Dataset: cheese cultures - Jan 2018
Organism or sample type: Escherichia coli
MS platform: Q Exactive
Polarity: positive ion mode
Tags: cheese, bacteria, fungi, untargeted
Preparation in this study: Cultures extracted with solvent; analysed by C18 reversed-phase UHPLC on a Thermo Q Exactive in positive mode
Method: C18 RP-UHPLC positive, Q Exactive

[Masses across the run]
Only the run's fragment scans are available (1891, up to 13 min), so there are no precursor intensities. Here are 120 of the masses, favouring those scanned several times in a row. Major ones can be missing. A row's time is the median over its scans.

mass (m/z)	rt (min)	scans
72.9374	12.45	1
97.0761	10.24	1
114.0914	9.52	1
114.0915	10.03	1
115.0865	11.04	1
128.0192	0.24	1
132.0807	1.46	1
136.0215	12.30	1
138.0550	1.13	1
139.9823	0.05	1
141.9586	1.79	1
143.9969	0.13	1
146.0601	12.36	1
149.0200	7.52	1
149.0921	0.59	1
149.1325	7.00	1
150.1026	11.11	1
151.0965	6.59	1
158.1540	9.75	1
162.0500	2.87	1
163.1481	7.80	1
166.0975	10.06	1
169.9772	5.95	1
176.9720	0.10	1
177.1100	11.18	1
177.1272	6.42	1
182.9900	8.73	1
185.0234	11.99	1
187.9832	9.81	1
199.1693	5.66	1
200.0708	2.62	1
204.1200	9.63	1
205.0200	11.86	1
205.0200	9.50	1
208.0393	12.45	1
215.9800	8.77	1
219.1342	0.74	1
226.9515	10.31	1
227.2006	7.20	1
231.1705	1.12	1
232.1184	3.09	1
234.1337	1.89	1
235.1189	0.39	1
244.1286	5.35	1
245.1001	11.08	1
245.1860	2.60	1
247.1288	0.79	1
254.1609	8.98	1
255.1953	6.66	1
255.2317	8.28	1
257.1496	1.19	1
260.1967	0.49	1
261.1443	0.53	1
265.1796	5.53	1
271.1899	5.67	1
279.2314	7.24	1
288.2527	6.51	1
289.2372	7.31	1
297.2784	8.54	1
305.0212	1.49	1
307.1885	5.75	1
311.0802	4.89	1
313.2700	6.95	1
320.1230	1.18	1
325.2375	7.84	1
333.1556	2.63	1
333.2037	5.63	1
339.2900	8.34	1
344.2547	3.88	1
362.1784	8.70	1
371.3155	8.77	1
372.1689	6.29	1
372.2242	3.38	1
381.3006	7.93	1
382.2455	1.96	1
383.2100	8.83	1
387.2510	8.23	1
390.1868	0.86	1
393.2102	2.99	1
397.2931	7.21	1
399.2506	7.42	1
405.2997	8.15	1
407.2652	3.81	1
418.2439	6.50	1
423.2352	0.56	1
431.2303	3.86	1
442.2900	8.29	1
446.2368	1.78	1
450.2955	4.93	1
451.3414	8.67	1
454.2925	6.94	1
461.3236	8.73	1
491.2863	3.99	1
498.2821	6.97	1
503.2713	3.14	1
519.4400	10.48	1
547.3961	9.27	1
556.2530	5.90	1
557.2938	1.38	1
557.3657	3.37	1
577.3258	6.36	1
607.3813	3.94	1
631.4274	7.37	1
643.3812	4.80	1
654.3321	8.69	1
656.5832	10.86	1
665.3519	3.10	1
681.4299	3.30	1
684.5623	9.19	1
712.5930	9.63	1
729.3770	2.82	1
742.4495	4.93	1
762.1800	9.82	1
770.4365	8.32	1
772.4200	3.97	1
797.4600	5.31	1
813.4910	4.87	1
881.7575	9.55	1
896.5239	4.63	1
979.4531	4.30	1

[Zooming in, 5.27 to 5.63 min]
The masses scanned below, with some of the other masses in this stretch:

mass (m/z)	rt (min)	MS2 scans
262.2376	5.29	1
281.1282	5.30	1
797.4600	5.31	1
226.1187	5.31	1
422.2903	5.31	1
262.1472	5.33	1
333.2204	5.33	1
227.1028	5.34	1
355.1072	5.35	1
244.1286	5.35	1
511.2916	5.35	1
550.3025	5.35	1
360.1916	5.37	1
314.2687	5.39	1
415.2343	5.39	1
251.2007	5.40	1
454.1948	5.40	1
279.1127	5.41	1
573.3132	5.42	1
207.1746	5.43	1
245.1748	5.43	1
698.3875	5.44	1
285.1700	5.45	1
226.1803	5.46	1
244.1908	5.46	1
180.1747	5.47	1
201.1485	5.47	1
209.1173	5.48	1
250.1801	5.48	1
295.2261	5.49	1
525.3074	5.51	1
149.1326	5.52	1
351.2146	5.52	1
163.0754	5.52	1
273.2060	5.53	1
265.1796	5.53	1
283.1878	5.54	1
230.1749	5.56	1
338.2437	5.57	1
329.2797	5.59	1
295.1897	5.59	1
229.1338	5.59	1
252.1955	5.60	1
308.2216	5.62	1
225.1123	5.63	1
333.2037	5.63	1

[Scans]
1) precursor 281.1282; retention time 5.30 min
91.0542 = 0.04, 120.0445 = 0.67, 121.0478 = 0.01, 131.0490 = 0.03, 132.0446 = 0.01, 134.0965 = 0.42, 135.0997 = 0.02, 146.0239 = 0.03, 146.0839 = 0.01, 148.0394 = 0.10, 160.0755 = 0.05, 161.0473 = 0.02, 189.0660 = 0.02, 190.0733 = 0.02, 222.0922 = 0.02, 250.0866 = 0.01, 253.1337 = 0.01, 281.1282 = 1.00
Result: [M+H]+, C17H16N2O2, CN1C(=O)c2ccccc2N=C(O)C1Cc1ccccc1, cyclopeptine [level 2].
Fragment ions:
m/z 91.0542 C7H7+ benzyl/tropylium
m/z 120.0445 C7H6NO+
m/z 131.0490 C9H7O+
m/z 132.0446 C8H6NO+
m/z 134.0965 C9H12N+
m/z 148.0394 C8H6NO2+
m/z 160.0755 C10H10NO+
m/z 189.0660 C10H9N2O2+ (*C1C(O)=Nc2ccccc2C(=O)N1C)
m/z 222.0922 C15H12NO+ (loss of C2H5NO)
m/z 250.0866 C16H12NO2+ (loss of CH5N)
m/z 281.1282 C17H17N2O2+ (precursor)

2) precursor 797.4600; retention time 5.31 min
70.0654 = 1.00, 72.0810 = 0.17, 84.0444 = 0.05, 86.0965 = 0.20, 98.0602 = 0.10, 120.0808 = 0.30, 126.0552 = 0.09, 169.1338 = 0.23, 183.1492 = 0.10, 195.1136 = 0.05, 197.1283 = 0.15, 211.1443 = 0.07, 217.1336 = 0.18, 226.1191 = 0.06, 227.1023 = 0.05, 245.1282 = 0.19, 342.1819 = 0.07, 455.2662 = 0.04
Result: [M+H]+ of C40H60N8O9; a weak lead is CC(C)CC(NC(=O)C(Cc1ccccc1)NC(=O)C1CCCN1C(=O)C1CCCN1C(=O)C(N)C(C)C)C(=O)NC(CCC(N)=O)C(=O)N1CCCC1C(=O)O or something close to it. (p = 0.51).
Fragment ions:
m/z 70.0654 C4H8N+
m/z 72.0810 C4H10N+
m/z 84.0444 C4H6NO+
m/z 86.0965 C5H12N+
m/z 98.0602 C5H8NO+
m/z 120.0808 C8H10N+
m/z 126.0552 C6H8NO2+
m/z 169.1338 C9H17N2O+
m/z 183.1492 C10H19N2O+
m/z 195.1136 C10H15N2O2+
m/z 197.1283 C10H17N2O2+
m/z 211.1443 C11H19N2O2+
m/z 217.1336 C13H17N2O+
m/z 226.1191 C10H16N3O3+
m/z 227.1023 C10H15N2O4+
m/z 245.1282 C14H17N2O2+
m/z 342.1819 C19H24N3O3+
Structure candidates for C40H60N8O9 [M+H]+, most likely first:
0.30 CC(C)CC(NC(=O)C(Cc1ccccc1)NC(=O)C1CCCN1C(=O)C1CCCN1C(=O)C(N)C(C)C)C(=O)NC(CCC(N)=O)C(=O)N1CCCC1C(=O)O
0.70 not listed

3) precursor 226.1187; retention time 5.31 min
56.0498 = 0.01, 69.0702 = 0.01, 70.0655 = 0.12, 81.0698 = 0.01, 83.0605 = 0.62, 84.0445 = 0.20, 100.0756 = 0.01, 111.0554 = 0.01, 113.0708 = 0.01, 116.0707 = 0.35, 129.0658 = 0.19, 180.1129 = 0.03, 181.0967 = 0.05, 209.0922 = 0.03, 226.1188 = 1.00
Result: The ion is C10H16N3O3+. (p = 1.00).
Fragment ions:
m/z 70.0655 C4H8N+
m/z 83.0605 C4H7N2+
m/z 84.0445 C4H6NO+
m/z 116.0707 C5H10NO2+
m/z 129.0658 C5H9N2O2+ (loss of C5H7NO)
m/z 180.1129 C9H14N3O+ (loss of CH2O2)
m/z 181.0967 C9H13N2O2+ (loss of CH3NO)
m/z 209.0922 C10H13N2O3+ (loss of NH3)
m/z 226.1188 C10H16N3O3+ (precursor)

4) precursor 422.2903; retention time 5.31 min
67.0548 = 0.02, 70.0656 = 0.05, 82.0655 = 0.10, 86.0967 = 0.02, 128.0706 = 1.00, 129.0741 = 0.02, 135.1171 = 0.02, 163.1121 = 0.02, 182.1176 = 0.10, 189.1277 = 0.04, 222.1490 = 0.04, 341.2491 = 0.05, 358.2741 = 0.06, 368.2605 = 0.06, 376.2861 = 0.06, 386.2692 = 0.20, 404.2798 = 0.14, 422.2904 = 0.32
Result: The ion is C24H40NO5+. (p = 0.95).
Fragment ions:
m/z 70.0656 C4H8N+
m/z 82.0655 C5H8N+
m/z 128.0706 C6H10NO2+
m/z 182.1176 C10H16NO2+
m/z 189.1277 C13H17O+
m/z 358.2741 C23H36NO2+ (loss of CH2O2 + H2O)
m/z 376.2861 C23H38NO3+ (loss of CH2O2)
m/z 386.2692 C24H36NO3+ (loss of 2 H2O)
m/z 404.2798 C24H38NO4+ (loss of H2O)
m/z 422.2904 C24H40NO5+ (precursor)

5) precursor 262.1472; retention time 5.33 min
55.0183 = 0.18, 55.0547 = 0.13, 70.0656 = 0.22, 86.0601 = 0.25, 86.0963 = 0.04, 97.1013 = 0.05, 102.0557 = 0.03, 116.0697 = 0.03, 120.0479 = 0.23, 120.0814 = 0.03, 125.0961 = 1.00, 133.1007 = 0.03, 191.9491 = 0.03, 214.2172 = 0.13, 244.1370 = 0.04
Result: C12H24NO3S+; most likely C12H23NO3S as [M+H]+. No structure assigned. (p = 0.95).
Fragment ions:
m/z 55.0183 C3H3O+
m/z 55.0547 C4H7+
m/z 70.0656 C4H8N+
m/z 86.0601 C4H8NO+
m/z 86.0963 C5H12N+
m/z 97.1013 C7H13+
m/z 120.0479 C4H10NOS+
m/z 125.0961 C8H13O+

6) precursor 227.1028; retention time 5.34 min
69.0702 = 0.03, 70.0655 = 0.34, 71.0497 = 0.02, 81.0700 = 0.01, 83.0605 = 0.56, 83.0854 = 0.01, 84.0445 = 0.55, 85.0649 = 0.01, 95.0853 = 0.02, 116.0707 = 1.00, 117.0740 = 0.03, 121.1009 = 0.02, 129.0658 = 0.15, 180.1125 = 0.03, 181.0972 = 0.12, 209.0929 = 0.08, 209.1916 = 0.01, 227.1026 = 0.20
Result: [M+H]+ of C10H14N2O4. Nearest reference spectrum PyroGlu-Pro, O=C1CCC(C(=O)N2CCCC2C(=O)O)N1; the fit is partial, so an isomer is as likely.
Fragment ions:
m/z 70.0655 C4H8N+
m/z 84.0445 C4H6NO+
m/z 116.0707 C5H10NO2+
m/z 181.0972 C9H13N2O2+ (loss of CH2O2)
m/z 209.0929 C10H13N2O3+ (loss of H2O)
m/z 227.1026 C10H15N2O4+ (precursor)

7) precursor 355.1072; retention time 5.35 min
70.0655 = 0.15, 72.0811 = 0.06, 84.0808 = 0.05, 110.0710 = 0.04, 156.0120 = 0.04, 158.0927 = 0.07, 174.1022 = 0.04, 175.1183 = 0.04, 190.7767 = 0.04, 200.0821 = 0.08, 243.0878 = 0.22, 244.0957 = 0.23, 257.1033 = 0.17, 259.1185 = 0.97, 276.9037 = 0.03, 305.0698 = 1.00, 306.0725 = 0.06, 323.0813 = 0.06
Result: C14H19N4O5S+; most likely C14H18N4O5S as [M+H]+. No structure assigned. (p = 0.94).
Fragment ions:
m/z 70.0655 C4H8N+
m/z 72.0811 C4H10N+
m/z 84.0808 C5H10N+
m/z 158.0927 C6H12N3O2+
m/z 174.1022 C10H12N3+
m/z 200.0821 C11H10N3O+
m/z 243.0878 C12H11N4O2+
m/z 244.0957 C12H12N4O2+•
m/z 257.1033 C13H13N4O2+
m/z 259.1185 C13H15N4O2+ (loss of CH4O3S)
m/z 305.0698 C13H13N4O3S+
m/z 323.0813 C13H15N4O4S+ (loss of CH4O)

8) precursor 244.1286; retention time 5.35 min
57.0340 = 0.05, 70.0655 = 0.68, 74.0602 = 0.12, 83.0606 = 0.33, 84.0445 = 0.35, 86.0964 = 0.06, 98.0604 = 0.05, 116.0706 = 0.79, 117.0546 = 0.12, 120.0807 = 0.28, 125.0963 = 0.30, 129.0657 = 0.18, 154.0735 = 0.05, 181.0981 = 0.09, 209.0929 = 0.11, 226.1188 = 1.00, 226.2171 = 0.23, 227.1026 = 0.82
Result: [M+H]+ of C10H17N3O4; a weak lead is glutaminylproline, NC(=O)CCC(N)C(=O)N1CCCC1C(=O)O or something close to it. (p = 0.52).
Fragment ions:
m/z 57.0340 C3H5O+
m/z 70.0655 C4H8N+
m/z 74.0602 C3H8NO+
m/z 83.0606 C4H7N2+
m/z 84.0445 C4H6NO+
m/z 86.0964 C5H12N+
m/z 98.0604 C5H8NO+
m/z 116.0706 C5H10NO2+
m/z 117.0546 C5H9O3+
m/z 120.0807 C8H10N+
m/z 125.0963 C8H13O+
m/z 129.0657 C5H9N2O2+
m/z 181.0981 C9H13N2O2+ (loss of CH5NO2)
m/z 209.0929 C10H13N2O3+ (loss of H2O + NH3)
m/z 226.1188 C10H16N3O3+ (loss of H2O)
m/z 227.1026 C10H15N2O4+ (loss of NH3)
Structure candidates for C10H17N3O4 [M+H]+, most likely first:
0.35 glutaminylproline, NC(=O)CCC(N)C(=O)N1CCCC1C(=O)O
0.65 not listed

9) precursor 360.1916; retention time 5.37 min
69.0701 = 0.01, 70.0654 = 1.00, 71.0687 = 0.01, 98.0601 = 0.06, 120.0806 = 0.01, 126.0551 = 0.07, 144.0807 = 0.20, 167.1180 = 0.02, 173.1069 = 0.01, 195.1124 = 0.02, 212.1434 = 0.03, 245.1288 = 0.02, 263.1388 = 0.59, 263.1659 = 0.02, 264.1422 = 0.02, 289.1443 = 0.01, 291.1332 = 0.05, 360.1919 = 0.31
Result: [M+H]+ of C19H25N3O4; a weak lead is Pro-Pro-Phe, O=C(O)C(Cc1ccccc1)NC(=O)C1CCCN1C(=O)C1CCCN1 or something close to it. (p = 0.55). Likely class: Polypeptides.
Fragment ions:
m/z 70.0654 C4H8N+
m/z 98.0601 C5H8NO+
m/z 126.0551 C6H8NO2+
m/z 144.0807 C10H10N+
m/z 263.1388 C14H19N2O3+ (loss of C5H7NO)
m/z 291.1332 C15H19N2O4+ (loss of C4H7N)
m/z 360.1919 C19H26N3O4+ (precursor)

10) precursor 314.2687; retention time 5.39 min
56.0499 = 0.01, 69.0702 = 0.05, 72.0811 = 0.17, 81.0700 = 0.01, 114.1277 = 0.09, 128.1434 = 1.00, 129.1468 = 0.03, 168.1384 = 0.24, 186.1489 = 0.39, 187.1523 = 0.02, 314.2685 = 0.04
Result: The ion is C18H36NO3+. (p = 0.99).
Fragment ions:
m/z 69.0702 C5H9+
m/z 72.0811 C4H10N+
m/z 114.1277 C7H16N+
m/z 128.1434 C8H18N+
m/z 168.1384 C10H18NO+
m/z 186.1489 C10H20NO2+
m/z 314.2685 C18H36NO3+ (precursor)

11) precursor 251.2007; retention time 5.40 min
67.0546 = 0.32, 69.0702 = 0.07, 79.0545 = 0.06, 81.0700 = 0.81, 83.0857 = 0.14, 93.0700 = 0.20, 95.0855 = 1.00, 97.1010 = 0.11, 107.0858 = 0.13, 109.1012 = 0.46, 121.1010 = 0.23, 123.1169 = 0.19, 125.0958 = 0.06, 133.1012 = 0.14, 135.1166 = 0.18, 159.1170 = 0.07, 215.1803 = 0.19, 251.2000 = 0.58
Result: The ion is C16H27O2+. (p = 1.00).
Fragment ions:
m/z 67.0546 C5H7+
m/z 69.0702 C5H9+
m/z 79.0545 C6H7+
m/z 81.0700 C6H9+
m/z 83.0857 C6H11+
m/z 93.0700 C7H9+
m/z 95.0855 C7H11+
m/z 97.1010 C7H13+
m/z 107.0858 C8H11+
m/z 109.1012 C8H13+
m/z 121.1010 C9H13+
m/z 123.1169 C9H15+
m/z 125.0958 C8H13O+
m/z 133.1012 C10H13+
m/z 135.1166 C10H15+
m/z 215.1803 C16H23+ (loss of 2 H2O)
m/z 251.2000 C16H27O2+ (precursor)

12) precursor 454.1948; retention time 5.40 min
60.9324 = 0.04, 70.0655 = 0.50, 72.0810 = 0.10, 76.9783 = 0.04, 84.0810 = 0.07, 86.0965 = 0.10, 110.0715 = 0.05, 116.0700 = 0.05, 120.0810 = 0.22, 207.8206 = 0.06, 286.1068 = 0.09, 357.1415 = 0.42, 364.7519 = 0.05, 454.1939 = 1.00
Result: By mass alone: 120.0810 C8H10N+, 116.0700 C5H10NO2+, 110.0715 C5H8N3+, 86.0965 C5H12N+, 84.0810 C5H10N+, 72.0810 C4H10N+, 70.0655 C4H8N+.

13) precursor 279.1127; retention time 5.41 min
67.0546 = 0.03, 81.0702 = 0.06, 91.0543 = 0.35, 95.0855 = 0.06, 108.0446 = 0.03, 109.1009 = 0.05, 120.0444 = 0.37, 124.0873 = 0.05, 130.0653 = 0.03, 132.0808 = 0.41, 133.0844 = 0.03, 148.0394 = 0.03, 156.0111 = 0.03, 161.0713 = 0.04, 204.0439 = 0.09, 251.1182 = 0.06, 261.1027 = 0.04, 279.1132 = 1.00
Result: Formula C17H14N2O2, ion [M+H]+. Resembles 3-benzylidene-4-methyl-1H-1,4-benzodiazepine-2,5-dione (CN1C(=O)c2ccccc2N=C(O)C1=Cc1ccccc1) but not peak for peak; possibly an isomer.
Fragment ions:
m/z 91.0543 C7H7+
m/z 120.0444 C7H6NO+
m/z 130.0653 C9H8N+
m/z 132.0808 C9H10N+
m/z 148.0394 C8H6NO2+
m/z 161.0713 C9H9N2O+
m/z 251.1182 C16H15N2O+ (loss of CO)
m/z 261.1027 C17H13N2O+ (loss of H2O)
m/z 279.1132 C17H15N2O2+ (precursor)

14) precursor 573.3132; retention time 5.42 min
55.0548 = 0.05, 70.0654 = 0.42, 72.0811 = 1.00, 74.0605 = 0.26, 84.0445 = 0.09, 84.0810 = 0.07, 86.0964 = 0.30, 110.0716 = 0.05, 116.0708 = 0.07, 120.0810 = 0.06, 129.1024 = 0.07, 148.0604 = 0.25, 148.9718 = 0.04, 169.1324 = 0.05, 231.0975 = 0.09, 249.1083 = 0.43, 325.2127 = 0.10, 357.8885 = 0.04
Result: By mass alone: 129.1024 C6H13N2O+, 120.0810 C8H10N+, 116.0708 C5H10NO2+, 86.0964 C5H12N+, 84.0810 C5H10N+, 84.0445 C4H6NO+, 74.0605 C3H8NO+, 72.0811 C4H10N+, 70.0654 C4H8N+, 55.0548 C4H7+. Ranked ion formulas (unconfirmed): C26H45N4O10+ 0.32.

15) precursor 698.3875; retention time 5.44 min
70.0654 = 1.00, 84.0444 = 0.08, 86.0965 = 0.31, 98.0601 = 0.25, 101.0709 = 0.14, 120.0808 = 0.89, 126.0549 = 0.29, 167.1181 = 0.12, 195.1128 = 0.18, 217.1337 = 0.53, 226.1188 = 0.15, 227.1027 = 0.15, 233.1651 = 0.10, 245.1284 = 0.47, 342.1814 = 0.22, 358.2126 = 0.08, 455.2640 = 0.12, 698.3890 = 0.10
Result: C35H52N7O8+; most likely C35H51N7O8 as [M+H]+. No structure assigned. (p = 0.92).
Fragment ions:
m/z 70.0654 C4H8N+
m/z 84.0444 C4H6NO+
m/z 86.0965 C5H12N+
m/z 98.0601 C5H8NO+
m/z 101.0709 C4H9N2O+
m/z 120.0808 C8H10N+
m/z 126.0549 C6H8NO2+
m/z 167.1181 C9H15N2O+
m/z 195.1128 C10H15N2O2+
m/z 217.1337 C13H17N2O+
m/z 226.1188 C10H16N3O3+
m/z 227.1027 C10H15N2O4+
m/z 233.1651 C14H21N2O+
m/z 245.1284 C14H17N2O2+
m/z 342.1814 C19H24N3O3+
m/z 358.2126 C20H28N3O3+
m/z 698.3890 C35H52N7O8+ (precursor)
Structure candidates for C35H51N7O8 [M+H]+, most likely first:
0.11 CC(C)CC(NC(=O)C(Cc1ccccc1)NC(=O)C1CCCN1C(=O)C1CCCN1)C(=O)NC(CCC(N)=O)C(=O)N1CCCC1C(=O)O (in silico)
0.04 CCC(C)C(NC(=O)C(Cc1ccccc1)NC(=O)C1CCCN1C(=O)C1CCCN1)C(=O)NC(CCC(N)=O)C(=O)N1CCCC1C(=O)O (in silico)
0.85 not listed

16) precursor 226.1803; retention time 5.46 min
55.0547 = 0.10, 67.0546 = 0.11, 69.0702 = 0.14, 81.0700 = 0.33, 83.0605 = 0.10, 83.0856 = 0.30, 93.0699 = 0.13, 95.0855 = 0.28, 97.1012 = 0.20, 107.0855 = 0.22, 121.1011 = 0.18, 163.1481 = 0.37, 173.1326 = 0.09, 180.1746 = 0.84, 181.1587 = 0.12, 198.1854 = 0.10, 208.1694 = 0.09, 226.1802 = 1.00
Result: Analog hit: FA 13:1;O2 | [M+H-H2O]+ | delta -0.9840 | +HN -O. Ion formula C13H24NO2+. Probably O replaced by NH (such as acid to amide); the site is not known. The formula is firmer than the structure.
Fragment ions:
m/z 55.0547 C4H7+
m/z 67.0546 C5H7+
m/z 69.0702 C5H9+
m/z 81.0700 C6H9+
m/z 83.0856 C6H11+
m/z 93.0699 C7H9+
m/z 95.0855 C7H11+
m/z 97.1012 C7H13+
m/z 107.0855 C8H11+
m/z 121.1011 C9H13+
m/z 163.1481 C12H19+ (loss of CH5NO2)
m/z 180.1746 C12H22N+ (loss of CH2O2)
m/z 181.1587 C12H21O+ (loss of CH3NO)
m/z 226.1802 C13H24NO2+ (precursor)

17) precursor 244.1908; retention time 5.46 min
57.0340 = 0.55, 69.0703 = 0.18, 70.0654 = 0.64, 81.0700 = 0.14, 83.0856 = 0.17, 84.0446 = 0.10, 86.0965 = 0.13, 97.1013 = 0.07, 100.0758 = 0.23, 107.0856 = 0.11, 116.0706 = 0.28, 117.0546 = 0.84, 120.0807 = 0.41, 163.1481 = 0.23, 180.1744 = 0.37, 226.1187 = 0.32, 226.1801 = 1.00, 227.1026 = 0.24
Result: C13H26NO3+; most likely C13H25NO3 as [M+H]+. No structure assigned. (p = 0.83).
Fragment ions:
m/z 57.0340 C3H5O+
m/z 69.0703 C5H9+
m/z 70.0654 C4H8N+
m/z 81.0700 C6H9+
m/z 83.0856 C6H11+
m/z 84.0446 C4H6NO+
m/z 86.0965 C5H12N+
m/z 97.1013 C7H13+
m/z 100.0758 C5H10NO+
m/z 107.0856 C8H11+
m/z 116.0706 C5H10NO2+
m/z 117.0546 C5H9O3+
m/z 120.0807 C8H10N+
m/z 163.1481 C12H19+
m/z 180.1744 C12H22N+ (loss of CH2O2 + H2O)
m/z 226.1801 C13H24NO2+ (loss of H2O)

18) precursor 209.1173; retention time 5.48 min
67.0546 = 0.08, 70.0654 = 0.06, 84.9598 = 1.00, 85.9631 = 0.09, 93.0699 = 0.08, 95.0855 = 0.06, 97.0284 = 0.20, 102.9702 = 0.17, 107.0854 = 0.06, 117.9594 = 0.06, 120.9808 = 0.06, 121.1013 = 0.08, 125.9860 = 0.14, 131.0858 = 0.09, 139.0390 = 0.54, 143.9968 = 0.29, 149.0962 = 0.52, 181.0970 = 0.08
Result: Best ion formula, uncertain: C12H17O3+. Some main peaks are unassigned, so the spectrum may be mixed.

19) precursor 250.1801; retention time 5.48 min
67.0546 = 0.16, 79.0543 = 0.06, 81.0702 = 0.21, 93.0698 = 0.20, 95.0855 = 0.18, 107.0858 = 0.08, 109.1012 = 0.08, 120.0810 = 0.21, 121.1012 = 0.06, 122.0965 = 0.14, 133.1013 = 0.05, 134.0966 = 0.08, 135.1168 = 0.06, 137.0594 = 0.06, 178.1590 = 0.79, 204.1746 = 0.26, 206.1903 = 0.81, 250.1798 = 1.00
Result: The ion is C15H24NO2+. (p = 0.99).
Fragment ions:
m/z 67.0546 C5H7+
m/z 79.0543 C6H7+
m/z 81.0702 C6H9+
m/z 93.0698 C7H9+
m/z 95.0855 C7H11+
m/z 107.0858 C8H11+
m/z 109.1012 C8H13+
m/z 120.0810 C8H10N+
m/z 121.1012 C9H13+
m/z 122.0965 C8H12N+
m/z 133.1013 C10H13+
m/z 134.0966 C9H12N+
m/z 135.1168 C10H15+
m/z 137.0594 C8H9O2+
m/z 178.1590 C12H20N+ (loss of C3H4O2)
m/z 204.1746 C14H22N+ (loss of CH2O2)
m/z 206.1903 C14H24N+ (loss of CO2)
m/z 250.1798 C15H24NO2+ (precursor)

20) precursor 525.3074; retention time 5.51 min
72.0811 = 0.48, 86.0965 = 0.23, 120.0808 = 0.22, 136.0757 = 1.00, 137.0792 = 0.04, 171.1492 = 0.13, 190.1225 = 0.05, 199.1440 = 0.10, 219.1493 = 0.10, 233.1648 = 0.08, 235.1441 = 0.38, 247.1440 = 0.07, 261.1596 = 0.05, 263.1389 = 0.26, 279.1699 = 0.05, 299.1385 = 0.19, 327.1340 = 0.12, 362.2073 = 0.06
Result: Best ion formula, uncertain: C29H41N4O5+. (p = 0.51).
Fragment ions:
m/z 72.0811 C4H10N+
m/z 86.0965 C5H12N+
m/z 120.0808 C8H10N+
m/z 136.0757 C8H10NO+
m/z 171.1492 C9H19N2O+
m/z 190.1225 C12H16NO+
m/z 199.1440 C10H19N2O2+
m/z 219.1493 C13H19N2O+
m/z 233.1648 C14H21N2O+
m/z 235.1441 C13H19N2O2+
m/z 247.1440 C14H19N2O2+
m/z 261.1596 C15H21N2O2+
m/z 263.1389 C14H19N2O3+
m/z 279.1699 C15H23N2O3+
m/z 299.1385 C17H19N2O3+
m/z 327.1340 C18H19N2O4+
m/z 362.2073 C19H28N3O4+

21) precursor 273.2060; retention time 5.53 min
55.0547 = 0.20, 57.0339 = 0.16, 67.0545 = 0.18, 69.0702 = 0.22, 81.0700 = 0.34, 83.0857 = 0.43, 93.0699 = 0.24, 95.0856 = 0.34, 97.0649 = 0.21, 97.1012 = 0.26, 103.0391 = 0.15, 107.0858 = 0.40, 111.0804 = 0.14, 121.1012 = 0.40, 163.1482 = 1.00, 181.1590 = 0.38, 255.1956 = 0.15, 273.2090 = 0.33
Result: The ion is C15H29O4+. (p = 1.00).
Fragment ions:
m/z 55.0547 C4H7+
m/z 57.0339 C3H5O+
m/z 67.0545 C5H7+
m/z 69.0702 C5H9+
m/z 81.0700 C6H9+
m/z 83.0857 C6H11+
m/z 93.0699 C7H9+
m/z 95.0856 C7H11+
m/z 97.0649 C6H9O+
m/z 97.1012 C7H13+
m/z 103.0391 C4H7O3+
m/z 107.0858 C8H11+
m/z 111.0804 C7H11O+
m/z 121.1012 C9H13+
m/z 163.1482 C12H19+
m/z 181.1590 C12H21O+ (loss of C3H8O3)
m/z 255.1956 C15H27O3+ (loss of H2O)
m/z 273.2090 C15H29O4+ (precursor)

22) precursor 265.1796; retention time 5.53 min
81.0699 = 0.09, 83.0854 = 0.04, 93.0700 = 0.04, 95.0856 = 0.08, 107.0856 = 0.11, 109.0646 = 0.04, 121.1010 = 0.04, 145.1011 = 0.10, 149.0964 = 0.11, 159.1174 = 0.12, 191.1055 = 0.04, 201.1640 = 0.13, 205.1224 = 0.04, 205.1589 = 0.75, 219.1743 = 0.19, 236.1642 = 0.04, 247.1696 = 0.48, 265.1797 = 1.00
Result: The ion is C16H25O3+. (p = 1.00).
Fragment ions:
m/z 81.0699 C6H9+
m/z 83.0854 C6H11+
m/z 93.0700 C7H9+
m/z 95.0856 C7H11+
m/z 107.0856 C8H11+
m/z 109.0646 C7H9O+
m/z 121.1010 C9H13+
m/z 145.1011 C11H13+
m/z 149.0964 C10H13O+
m/z 159.1174 C12H15+
m/z 201.1640 C15H21+ (loss of CH2O2 + H2O)
m/z 205.1224 C13H17O2+ (loss of C3H8O)
m/z 205.1589 C14H21O+ (loss of C2H4O2)
m/z 219.1743 C15H23O+ (loss of CH2O2)
m/z 247.1696 C16H23O2+ (loss of H2O)
m/z 265.1797 C16H25O3+ (precursor)

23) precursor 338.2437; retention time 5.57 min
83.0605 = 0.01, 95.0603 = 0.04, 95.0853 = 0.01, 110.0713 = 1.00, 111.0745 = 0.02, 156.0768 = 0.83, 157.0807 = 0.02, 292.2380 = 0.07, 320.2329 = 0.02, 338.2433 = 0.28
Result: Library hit: CCCCCCCCCCCC(=O)NC(Cc1c[nH]cn1)C(=O)O; C18H31N3O3; [M+H]+. Alternative with the same formula: His-C12:0.
Fragment ions:
m/z 83.0605 C4H7N2+
m/z 95.0603 C5H7N2+
m/z 95.0853 C7H11+
m/z 110.0713 C5H8N3+
m/z 156.0768 C6H10N3O2+
m/z 292.2380 C17H30N3O+ (loss of CH2O2)
m/z 320.2329 C18H30N3O2+ (loss of H2O)
m/z 338.2433 C18H32N3O3+ (precursor)

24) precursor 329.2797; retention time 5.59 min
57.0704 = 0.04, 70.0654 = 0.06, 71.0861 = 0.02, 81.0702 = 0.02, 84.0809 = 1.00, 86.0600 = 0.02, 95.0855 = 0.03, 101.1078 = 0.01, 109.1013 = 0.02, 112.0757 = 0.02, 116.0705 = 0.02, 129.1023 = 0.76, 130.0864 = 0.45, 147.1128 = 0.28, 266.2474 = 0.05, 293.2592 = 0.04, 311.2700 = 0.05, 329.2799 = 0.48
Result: C18H36N2O3, seen as [M+H]+. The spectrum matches Lys-C12:0, CCCCCCCCCCCC(=O)NC(CCCCN)C(=O)O (MSI level 2). Chain, branch and double-bond positions are not determined.
Fragment ions:
m/z 57.0704 C4H9+
m/z 71.0861 C5H11+
m/z 81.0702 C6H9+
m/z 84.0809 C5H10N+
m/z 95.0855 C7H11+
m/z 101.1078 C5H13N2+
m/z 109.1013 C8H13+
m/z 112.0757 C6H10NO+
m/z 129.1023 C6H13N2O+
m/z 130.0864 C6H12NO2+
m/z 147.1128 C6H15N2O2+
m/z 266.2474 C17H32NO+ (loss of CH5NO2)
m/z 293.2592 C18H33N2O+ (loss of 2 H2O)
m/z 311.2700 C18H35N2O2+ (loss of H2O)
m/z 329.2799 C18H37N2O3+ (precursor)

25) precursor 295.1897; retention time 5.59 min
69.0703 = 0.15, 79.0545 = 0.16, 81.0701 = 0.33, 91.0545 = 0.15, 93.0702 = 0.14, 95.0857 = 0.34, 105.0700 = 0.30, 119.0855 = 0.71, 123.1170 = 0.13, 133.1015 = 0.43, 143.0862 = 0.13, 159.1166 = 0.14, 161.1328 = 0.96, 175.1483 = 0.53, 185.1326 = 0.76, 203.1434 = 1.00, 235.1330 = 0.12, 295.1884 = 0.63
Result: Ranked ion formulas (unconfirmed): C17H27O4+ 0.83. If right, neutral C17H26O4, [M+H]+. Assuming C17H27O4+: fragments: 235.1330 C14H19O3+, 203.1434 C14H19O+, 185.1326 C14H17+, 175.1483 C13H19+, 161.1328 C12H17+, 159.1166 C12H15+, 143.0862 C11H11+, 133.1015 C10H13+, 123.1170 C9H15+, 119.0855 C9H11+, 105.0700 C8H9+, 95.0857 C7H11+, 93.0702 C7H9+, 91.0545 C7H7+, 81.0701 C6H9+, 79.0545 C6H7+, 69.0703 C5H9+. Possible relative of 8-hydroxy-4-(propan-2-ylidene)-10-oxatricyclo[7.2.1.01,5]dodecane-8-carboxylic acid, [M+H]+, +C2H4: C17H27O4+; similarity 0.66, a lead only.

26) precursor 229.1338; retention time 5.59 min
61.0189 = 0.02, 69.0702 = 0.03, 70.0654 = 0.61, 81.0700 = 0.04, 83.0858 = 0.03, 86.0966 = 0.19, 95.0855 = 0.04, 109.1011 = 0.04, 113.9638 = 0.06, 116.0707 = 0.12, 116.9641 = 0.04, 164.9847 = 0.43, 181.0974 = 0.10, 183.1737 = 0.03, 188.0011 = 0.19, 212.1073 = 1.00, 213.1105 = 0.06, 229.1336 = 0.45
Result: Best ion formula, uncertain: C14H17N2O+. (p = 0.65).
Fragment ions:
m/z 70.0654 C4H8N+
m/z 81.0700 C6H9+
m/z 86.0966 C5H12N+
m/z 95.0855 C7H11+
m/z 212.1073 C14H14NO+ (loss of NH3)
m/z 229.1336 C14H17N2O+ (precursor)
Structure candidates for C14H16N2O [M+H]+, most likely first:
0.10 N-(2-aminoethyl)-2-naphthalen-1-ylacetamide, NCCNC(=O)Cc1cccc2ccccc12
0.90 not listed

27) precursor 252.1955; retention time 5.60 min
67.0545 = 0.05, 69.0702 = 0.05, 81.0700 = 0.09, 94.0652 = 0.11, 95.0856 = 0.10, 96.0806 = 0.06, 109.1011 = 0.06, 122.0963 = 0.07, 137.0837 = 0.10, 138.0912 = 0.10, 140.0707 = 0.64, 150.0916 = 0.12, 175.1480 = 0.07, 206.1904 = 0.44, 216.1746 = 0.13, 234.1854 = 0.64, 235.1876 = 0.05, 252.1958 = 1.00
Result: The ion is C15H26NO2+. (p = 1.00).
Fragment ions:
m/z 67.0545 C5H7+
m/z 69.0702 C5H9+
m/z 81.0700 C6H9+
m/z 94.0652 C6H8N+
m/z 95.0856 C7H11+
m/z 96.0806 C6H10N+
m/z 109.1011 C8H13+
m/z 122.0963 C8H12N+
m/z 137.0837 C8H11NO+•
m/z 138.0912 C8H12NO+
m/z 140.0707 C7H10NO2+
m/z 150.0916 C9H12NO+
m/z 175.1480 C13H19+ (loss of C2H7NO2)
m/z 206.1904 C14H24N+ (loss of CH2O2)
m/z 216.1746 C15H22N+ (loss of 2 H2O)
m/z 234.1854 C15H24NO+ (loss of H2O)
m/z 252.1958 C15H26NO2+ (precursor)

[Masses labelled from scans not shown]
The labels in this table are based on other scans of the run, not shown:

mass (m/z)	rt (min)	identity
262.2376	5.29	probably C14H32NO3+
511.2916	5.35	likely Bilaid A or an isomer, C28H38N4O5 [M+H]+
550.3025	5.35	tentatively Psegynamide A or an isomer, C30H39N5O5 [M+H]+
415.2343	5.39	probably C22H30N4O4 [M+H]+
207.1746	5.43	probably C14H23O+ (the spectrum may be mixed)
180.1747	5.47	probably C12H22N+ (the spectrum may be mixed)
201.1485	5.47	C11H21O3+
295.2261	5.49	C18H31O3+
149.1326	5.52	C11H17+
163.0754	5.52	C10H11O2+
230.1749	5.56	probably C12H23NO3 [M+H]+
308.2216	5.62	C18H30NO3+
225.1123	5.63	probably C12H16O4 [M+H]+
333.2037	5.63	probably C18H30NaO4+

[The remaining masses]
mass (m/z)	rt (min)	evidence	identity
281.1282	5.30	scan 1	putatively cyclopeptine, C17H16N2O2 [M+H]+
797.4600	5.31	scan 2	tentatively CC(C)CC(NC(=O)C(Cc1ccccc1)NC(=O)C1CCCN1C(=O)C1CCCN1C(=O)C(N)C(C)C)C(=O)NC(CCC(N)=O)C(=O)N1CCCC1C(=O)O or an isomer, C40H60N8O9 [M+H]+
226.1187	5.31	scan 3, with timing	probably [M+H-H2O]+ of the molecule that gives 244.1286 (tentatively glutaminylproline or an isomer)
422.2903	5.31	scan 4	C24H40NO5+
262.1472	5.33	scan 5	probably C12H23NO3S [M+H]+
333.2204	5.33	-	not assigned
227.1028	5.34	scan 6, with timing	tentatively PyroGlu-Pro or an isomer, C10H14N2O4 [M+H]+, though it may just be [M+H-NH3]+ of the molecule that gives 244.1286 (tentatively glutaminylproline or an isomer)
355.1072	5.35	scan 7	probably C14H18N4O5S [M+H]+
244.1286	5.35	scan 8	tentatively glutaminylproline or an isomer, C10H17N3O4 [M+H]+
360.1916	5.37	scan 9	tentatively Pro-Pro-Phe or an isomer, C19H25N3O4 [M+H]+
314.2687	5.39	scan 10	C18H36NO3+
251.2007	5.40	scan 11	C16H27O2+
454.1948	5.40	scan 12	not assigned
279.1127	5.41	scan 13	tentatively 3-benzylidene-4-methyl-1H-1,4-benzodiazepine-2,5-dione or an isomer, C17H14N2O2 [M+H]+
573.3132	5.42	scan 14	not assigned
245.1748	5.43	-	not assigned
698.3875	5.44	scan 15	probably C35H51N7O8 [M+H]+
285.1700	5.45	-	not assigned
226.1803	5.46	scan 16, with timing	probably [M+H-H2O]+ of the molecule that gives 244.1908 (C13H25NO3)
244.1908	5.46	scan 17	probably C13H25NO3 [M+H]+
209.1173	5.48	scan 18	tentatively C12H17O3+ (the spectrum may be mixed)
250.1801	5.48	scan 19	C15H24NO2+
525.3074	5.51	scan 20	tentatively C29H41N4O5+
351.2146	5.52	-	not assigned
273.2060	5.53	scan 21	C15H29O4+
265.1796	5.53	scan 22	C16H25O3+
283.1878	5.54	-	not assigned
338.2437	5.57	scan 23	putatively CCCCCCCCCCCC(=O)NC(Cc1c[nH]cn1)C(=O)O or an isomer, C18H31N3O3 [M+H]+
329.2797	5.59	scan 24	putatively Lys-C12:0 or an isomer, C18H36N2O3 [M+H]+
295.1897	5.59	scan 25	not assigned
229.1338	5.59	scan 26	tentatively C14H17N2O+
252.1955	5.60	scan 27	C15H26NO2+

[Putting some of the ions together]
- At 5.35 min, 2 masses probably come from one molecule, tentatively glutaminylproline or an isomer (C10H17N3O4): 244.1286 [M+H]+ and 226.1187 [M+H-H2O]+.
- At 5.46 min, 2 masses probably come from one molecule, C13H25NO3: 244.1908 [M+H]+ and 226.1803 [M+H-H2O]+.